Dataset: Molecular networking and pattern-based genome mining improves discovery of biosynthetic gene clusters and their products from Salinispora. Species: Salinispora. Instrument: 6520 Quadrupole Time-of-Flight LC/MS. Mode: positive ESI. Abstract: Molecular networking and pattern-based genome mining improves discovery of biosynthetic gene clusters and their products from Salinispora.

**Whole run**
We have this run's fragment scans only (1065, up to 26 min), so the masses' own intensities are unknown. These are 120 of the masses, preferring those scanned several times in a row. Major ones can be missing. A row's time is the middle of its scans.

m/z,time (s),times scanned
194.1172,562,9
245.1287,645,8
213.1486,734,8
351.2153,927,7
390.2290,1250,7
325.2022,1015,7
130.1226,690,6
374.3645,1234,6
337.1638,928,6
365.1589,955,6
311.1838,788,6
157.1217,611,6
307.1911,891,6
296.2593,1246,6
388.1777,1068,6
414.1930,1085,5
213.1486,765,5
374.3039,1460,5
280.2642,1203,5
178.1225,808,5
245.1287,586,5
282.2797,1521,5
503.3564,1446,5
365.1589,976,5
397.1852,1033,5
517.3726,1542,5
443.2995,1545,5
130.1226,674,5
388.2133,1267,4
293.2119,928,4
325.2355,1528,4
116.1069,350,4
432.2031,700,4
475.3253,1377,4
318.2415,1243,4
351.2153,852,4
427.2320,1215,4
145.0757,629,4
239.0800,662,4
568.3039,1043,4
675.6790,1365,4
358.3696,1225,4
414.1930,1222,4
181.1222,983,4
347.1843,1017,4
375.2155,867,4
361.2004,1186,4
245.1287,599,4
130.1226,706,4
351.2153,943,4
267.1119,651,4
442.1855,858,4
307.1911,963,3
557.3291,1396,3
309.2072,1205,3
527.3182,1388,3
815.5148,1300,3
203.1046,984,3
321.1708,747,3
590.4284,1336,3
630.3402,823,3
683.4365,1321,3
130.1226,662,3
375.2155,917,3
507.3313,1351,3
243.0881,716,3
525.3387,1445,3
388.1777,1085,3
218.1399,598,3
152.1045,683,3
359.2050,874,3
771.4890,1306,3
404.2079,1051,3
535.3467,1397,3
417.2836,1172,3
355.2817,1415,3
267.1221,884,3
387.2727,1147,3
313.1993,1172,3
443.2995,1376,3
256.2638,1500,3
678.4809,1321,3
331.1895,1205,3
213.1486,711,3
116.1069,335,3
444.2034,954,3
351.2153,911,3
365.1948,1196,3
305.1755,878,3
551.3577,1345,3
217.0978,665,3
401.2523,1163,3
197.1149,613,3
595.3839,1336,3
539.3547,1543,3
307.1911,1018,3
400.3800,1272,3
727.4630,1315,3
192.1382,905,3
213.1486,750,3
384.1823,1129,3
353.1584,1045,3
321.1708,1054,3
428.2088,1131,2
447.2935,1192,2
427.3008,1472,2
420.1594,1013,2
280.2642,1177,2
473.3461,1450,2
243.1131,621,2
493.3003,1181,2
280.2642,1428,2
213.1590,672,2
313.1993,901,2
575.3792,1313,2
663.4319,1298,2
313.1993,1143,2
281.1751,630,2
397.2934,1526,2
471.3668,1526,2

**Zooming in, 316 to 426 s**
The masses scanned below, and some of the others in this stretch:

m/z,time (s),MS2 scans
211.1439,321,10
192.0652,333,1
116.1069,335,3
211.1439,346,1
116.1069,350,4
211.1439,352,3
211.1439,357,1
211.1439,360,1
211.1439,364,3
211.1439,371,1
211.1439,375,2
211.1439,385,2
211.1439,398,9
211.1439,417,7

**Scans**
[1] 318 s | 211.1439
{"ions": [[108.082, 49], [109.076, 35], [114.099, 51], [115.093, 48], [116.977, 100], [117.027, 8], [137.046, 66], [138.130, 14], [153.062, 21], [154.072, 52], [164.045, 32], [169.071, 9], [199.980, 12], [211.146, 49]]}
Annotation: Best ion formula, uncertain: C11H19N2O2+. This spectrum alone may not be enough to confirm it. Much of the strong signal is not assigned to this ion.

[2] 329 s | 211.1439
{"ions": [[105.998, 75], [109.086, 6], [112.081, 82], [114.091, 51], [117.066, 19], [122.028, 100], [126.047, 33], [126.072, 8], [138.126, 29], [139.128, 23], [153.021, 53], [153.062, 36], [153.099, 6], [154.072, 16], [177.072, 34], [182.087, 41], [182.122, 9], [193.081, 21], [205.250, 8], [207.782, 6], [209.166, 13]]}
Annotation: Best ion formula, uncertain: C11H19N2O2+. Much of the strong signal is not assigned to this ion.

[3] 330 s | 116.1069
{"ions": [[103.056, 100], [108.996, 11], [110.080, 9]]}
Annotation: Best ion formula, uncertain: C6H14NO+. Much of the strong signal is not assigned to this ion.

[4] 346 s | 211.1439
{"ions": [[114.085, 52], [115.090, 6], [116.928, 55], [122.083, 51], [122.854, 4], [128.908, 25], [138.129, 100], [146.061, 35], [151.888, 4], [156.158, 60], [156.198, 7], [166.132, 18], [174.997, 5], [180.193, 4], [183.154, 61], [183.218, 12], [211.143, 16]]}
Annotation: Best ion formula, uncertain: C11H19N2O2+. A better scan would help confirm this. Much of the strong signal is not assigned to this ion.

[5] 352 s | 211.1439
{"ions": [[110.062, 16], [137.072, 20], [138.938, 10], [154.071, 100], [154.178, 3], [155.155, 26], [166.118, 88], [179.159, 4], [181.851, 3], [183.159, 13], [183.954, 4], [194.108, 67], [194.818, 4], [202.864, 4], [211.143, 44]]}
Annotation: Best ion formula, uncertain: C11H19N2O2+. A better scan would help confirm this. Much of the strong signal is not assigned to this ion.

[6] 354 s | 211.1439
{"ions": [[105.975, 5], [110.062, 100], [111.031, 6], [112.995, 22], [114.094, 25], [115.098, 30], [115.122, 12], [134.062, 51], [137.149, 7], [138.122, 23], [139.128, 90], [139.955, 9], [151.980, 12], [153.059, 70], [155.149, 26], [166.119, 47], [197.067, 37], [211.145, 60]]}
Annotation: Best ion formula, uncertain: C11H19N2O2+. A better scan would help confirm this. Much of the strong signal is not assigned to this ion.

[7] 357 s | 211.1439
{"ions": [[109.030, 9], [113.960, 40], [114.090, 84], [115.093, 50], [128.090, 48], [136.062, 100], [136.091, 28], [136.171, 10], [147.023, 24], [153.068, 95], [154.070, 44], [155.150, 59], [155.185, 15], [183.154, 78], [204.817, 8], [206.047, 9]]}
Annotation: Tentatively Cyclo(proline-leucine), CC(C)CC1NC(=O)C2CCCN2C1=O or a related isomer (C11H18N2O2, [M+H]+). Much of the strong signal is not assigned to this ion.

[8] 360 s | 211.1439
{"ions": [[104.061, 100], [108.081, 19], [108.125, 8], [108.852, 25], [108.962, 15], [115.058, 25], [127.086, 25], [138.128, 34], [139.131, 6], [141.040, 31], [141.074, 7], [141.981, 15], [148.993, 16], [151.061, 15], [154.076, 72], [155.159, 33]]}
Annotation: Best ion formula, uncertain: C11H19N2O2+. A better scan would help confirm this. Much of the strong signal is not assigned to this ion.

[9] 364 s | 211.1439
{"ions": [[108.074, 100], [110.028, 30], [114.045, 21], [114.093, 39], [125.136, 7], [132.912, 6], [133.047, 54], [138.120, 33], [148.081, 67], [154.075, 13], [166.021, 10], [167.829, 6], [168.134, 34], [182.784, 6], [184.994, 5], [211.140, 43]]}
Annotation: Best ion formula, uncertain: C11H19N2O2+. A better scan would help confirm this. Much of the strong signal is not assigned to this ion.

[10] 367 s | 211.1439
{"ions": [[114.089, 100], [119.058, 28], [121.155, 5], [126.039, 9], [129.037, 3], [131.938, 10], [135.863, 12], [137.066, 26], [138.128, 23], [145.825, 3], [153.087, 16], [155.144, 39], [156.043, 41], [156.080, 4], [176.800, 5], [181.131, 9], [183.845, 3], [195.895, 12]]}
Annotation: Best ion formula, uncertain: C11H19N2O2+. A better scan would help confirm this. Much of the strong signal is not assigned to this ion.

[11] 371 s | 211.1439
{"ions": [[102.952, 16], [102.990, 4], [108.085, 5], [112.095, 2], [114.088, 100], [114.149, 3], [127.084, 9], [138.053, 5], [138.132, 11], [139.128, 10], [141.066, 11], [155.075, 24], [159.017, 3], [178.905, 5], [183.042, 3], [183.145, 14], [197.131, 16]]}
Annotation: Best ion formula, uncertain: C11H19N2O2+. Much of the strong signal is not assigned to this ion.

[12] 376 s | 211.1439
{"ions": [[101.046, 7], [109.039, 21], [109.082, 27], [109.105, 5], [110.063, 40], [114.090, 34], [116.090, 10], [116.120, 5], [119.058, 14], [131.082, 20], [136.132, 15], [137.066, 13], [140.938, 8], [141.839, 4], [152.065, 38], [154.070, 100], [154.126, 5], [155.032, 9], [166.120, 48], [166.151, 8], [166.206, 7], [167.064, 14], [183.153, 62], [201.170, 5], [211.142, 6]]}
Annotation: Best ion formula, uncertain: C11H19N2O2+. Much of the strong signal is not assigned to this ion.

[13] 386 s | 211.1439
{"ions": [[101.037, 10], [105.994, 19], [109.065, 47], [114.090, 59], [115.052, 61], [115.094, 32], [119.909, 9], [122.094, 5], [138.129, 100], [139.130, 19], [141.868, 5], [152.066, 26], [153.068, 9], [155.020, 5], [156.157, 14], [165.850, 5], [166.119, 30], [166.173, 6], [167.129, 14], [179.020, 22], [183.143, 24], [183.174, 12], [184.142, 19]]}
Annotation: Composition C11H19N2O2+; not identified further. A better scan would help confirm this. Much of the strong signal is not assigned to this ion.

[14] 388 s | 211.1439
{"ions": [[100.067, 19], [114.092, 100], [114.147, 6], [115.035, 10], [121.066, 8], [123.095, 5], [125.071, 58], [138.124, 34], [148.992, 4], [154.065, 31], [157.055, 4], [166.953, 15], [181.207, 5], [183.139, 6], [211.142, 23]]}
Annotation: Tentatively Cyclo(proline-leucine), CC(C)CC1NC(=O)C2CCCN2C1=O or a related isomer (C11H18N2O2, [M+H]+). (p = 0.67).
Chance of each structure for C11H18N2O2 [M+H]+: Cyclo(proline-leucine), CC(C)CC1NC(=O)C2CCCN2C1=O: 44% | none of these: 56%
Peaks: 114.092 C6H12NO+ | 121.066 C8H9O+ | 125.071 C6H9N2O+ | 211.142 precursor

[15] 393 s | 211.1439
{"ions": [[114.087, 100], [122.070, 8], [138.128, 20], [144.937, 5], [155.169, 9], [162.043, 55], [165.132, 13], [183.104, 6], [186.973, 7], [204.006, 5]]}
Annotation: Best ion formula, uncertain: C11H19N2O2+. Much of the strong signal is not assigned to this ion.

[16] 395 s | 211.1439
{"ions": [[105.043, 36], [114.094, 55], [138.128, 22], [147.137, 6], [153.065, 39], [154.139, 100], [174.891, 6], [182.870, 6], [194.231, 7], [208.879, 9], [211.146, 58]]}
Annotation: Best ion formula, uncertain: C11H19N2O2+. Much of the strong signal is not assigned to this ion.

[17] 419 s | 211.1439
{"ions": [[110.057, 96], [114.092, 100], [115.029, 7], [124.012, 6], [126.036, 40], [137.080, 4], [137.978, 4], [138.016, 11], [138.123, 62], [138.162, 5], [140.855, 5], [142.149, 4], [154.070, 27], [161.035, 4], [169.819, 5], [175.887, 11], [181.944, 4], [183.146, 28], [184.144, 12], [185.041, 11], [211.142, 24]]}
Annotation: Tentatively Cyclo(proline-leucine), CC(C)CC1NC(=O)C2CCCN2C1=O or a related isomer (C11H18N2O2, [M+H]+). Much of the strong signal is not assigned to this ion.

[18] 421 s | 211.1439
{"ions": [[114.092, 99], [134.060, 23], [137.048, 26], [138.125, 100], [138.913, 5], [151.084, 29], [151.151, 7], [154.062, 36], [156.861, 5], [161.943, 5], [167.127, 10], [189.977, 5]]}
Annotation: Best ion formula, uncertain: C11H19N2O2+. Much of the strong signal is not assigned to this ion.

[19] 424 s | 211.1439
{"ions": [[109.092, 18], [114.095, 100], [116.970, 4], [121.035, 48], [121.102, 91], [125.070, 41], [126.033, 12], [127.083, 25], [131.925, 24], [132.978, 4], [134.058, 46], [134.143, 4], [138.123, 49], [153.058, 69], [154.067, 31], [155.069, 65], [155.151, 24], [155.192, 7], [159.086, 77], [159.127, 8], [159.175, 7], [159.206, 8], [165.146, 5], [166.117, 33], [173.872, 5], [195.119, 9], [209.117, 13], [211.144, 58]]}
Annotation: Best ion formula, uncertain: C11H19N2O2+. A better scan would help confirm this. Much of the strong signal is not assigned to this ion.

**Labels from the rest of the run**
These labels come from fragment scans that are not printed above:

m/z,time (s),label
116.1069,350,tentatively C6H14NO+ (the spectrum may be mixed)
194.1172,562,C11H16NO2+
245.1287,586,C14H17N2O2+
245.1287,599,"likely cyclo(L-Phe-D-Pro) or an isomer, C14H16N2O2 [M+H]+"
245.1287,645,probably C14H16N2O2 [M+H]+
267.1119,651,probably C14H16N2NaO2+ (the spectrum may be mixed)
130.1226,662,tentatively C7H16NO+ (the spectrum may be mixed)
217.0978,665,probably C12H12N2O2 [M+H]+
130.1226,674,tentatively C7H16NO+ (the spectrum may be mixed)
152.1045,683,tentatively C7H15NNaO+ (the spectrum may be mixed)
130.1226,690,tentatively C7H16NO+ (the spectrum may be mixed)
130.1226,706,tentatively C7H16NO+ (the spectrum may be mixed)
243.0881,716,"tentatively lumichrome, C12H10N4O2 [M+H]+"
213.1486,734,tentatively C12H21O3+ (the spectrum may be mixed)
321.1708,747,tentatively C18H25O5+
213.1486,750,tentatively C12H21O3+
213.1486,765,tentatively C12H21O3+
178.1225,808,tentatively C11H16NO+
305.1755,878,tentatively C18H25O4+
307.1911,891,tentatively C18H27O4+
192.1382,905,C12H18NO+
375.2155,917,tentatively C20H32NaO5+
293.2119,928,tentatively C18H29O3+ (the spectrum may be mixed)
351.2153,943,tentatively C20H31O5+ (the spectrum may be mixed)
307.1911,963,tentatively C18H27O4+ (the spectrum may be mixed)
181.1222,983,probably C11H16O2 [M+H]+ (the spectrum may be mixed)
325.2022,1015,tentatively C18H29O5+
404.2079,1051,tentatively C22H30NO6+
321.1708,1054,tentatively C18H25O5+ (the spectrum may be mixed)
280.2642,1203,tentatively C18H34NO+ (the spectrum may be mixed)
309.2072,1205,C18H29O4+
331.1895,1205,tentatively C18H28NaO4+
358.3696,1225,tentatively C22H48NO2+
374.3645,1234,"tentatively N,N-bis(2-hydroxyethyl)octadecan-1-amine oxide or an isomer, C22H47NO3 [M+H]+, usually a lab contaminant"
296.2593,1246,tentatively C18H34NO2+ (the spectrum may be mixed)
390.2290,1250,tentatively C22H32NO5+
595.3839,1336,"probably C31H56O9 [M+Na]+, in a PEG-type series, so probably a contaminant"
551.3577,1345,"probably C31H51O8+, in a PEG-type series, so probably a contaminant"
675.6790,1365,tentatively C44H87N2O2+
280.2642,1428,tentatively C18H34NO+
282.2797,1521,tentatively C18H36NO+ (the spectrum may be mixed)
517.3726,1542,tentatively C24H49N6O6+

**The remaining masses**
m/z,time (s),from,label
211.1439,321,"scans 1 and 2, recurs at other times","tentatively C11H19N2O2+ (the spectrum may be mixed) (perhaps background, or a peak's tail)"
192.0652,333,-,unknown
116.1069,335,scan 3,tentatively C6H14NO+ (the spectrum may be mixed)
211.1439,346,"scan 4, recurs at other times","tentatively C11H19N2O2+ (the spectrum may be mixed) (perhaps background, or a peak's tail)"
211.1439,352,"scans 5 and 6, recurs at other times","tentatively C11H19N2O2+ (the spectrum may be mixed) (perhaps background, or a peak's tail)"
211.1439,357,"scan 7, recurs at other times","tentatively Cyclo(proline-leucine) or an isomer, C11H18N2O2 [M+H]+ (the spectrum may be mixed) (perhaps background, or a peak's tail)"
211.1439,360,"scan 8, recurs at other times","tentatively C11H19N2O2+ (the spectrum may be mixed) (perhaps background, or a peak's tail)"
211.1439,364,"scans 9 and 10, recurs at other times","tentatively C11H19N2O2+ (the spectrum may be mixed) (perhaps background, or a peak's tail)"
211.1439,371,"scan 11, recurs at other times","tentatively C11H19N2O2+ (the spectrum may be mixed) (perhaps background, or a peak's tail)"
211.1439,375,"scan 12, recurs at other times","tentatively C11H19N2O2+ (the spectrum may be mixed) (perhaps background, or a peak's tail)"
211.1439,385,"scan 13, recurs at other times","probably C11H19N2O2+ (the spectrum may be mixed) (perhaps background, or a peak's tail)"
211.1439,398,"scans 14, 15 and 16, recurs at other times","tentatively Cyclo(proline-leucine) or an isomer, C11H18N2O2 [M+H]+ (perhaps background, or a peak's tail)"
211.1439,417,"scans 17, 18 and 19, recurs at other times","tentatively Cyclo(proline-leucine) or an isomer, C11H18N2O2 [M+H]+ (the spectrum may be mixed) (perhaps background, or a peak's tail)"
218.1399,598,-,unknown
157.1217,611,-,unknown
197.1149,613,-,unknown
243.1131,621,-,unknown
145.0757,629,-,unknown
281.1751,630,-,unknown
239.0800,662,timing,probably [M+Na]+ of the molecule that gives 217.0978 (C12H12N2O2)
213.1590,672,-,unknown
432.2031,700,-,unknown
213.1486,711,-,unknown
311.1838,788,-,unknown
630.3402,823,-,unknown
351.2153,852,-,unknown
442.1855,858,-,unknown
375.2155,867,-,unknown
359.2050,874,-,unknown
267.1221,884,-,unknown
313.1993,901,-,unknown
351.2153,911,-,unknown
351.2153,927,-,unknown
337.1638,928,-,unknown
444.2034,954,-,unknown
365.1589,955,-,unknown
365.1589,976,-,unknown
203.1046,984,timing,probably [M+Na]+ of the molecule that gives 181.1222 (C11H16O2)
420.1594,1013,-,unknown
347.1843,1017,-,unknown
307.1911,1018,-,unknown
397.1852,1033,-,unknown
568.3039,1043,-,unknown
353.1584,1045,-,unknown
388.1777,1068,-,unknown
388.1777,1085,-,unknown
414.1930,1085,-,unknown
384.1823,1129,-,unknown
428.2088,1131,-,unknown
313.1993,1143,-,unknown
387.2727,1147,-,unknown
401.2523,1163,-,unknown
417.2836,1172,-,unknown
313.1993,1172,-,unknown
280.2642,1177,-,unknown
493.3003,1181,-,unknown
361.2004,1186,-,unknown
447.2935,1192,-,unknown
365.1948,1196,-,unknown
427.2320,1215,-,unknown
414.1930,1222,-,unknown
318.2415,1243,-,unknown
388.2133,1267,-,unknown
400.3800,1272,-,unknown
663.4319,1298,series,"likely an ethoxylated polymer, one of a series with steps of C2H4O"
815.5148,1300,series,"likely an ethoxylated polymer, one of a series with steps of C2H4O"
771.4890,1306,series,"likely an ethoxylated polymer, one of a series with steps of C2H4O"
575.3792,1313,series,"likely an ethoxylated polymer, one of a series with steps of C2H4O"
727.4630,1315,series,"likely an ethoxylated polymer, one of a series with steps of C2H4O"
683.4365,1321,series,"likely an ethoxylated polymer, one of a series with steps of C2H4O"
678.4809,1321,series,"likely an ethoxylated polymer, one of a series with steps of C2H4O"
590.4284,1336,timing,"probably [M+NH4]+ of the molecule that gives 595.3839 (C31H56O9), in a PEG-type series, so probably a contaminant"
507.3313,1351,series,"likely an ethoxylated polymer, one of a series with steps of C2H4O"
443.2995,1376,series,"likely an ethoxylated polymer, one of a series with steps of C2H4O"
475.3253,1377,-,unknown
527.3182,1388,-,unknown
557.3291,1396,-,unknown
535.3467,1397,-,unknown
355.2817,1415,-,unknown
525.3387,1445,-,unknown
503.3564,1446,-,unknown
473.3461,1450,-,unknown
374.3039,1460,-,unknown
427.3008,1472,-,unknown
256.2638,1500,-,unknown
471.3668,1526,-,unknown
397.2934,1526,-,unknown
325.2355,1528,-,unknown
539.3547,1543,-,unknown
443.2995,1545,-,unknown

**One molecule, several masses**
- At 665 s, 2 masses probably come from one molecule, C12H12N2O2: 217.0978 [M+H]+ and 239.0800 [M+Na]+.
- At 983 s, 2 masses probably come from one molecule, C11H16O2: 181.1222 [M+H]+ and 203.1046 [M+Na]+.
- At 1336 s, 2 masses probably come from one molecule, C31H56O9, in a PEG-type series, so probably a contaminant: 595.3839 [M+Na]+ and 590.4284 [M+NH4]+.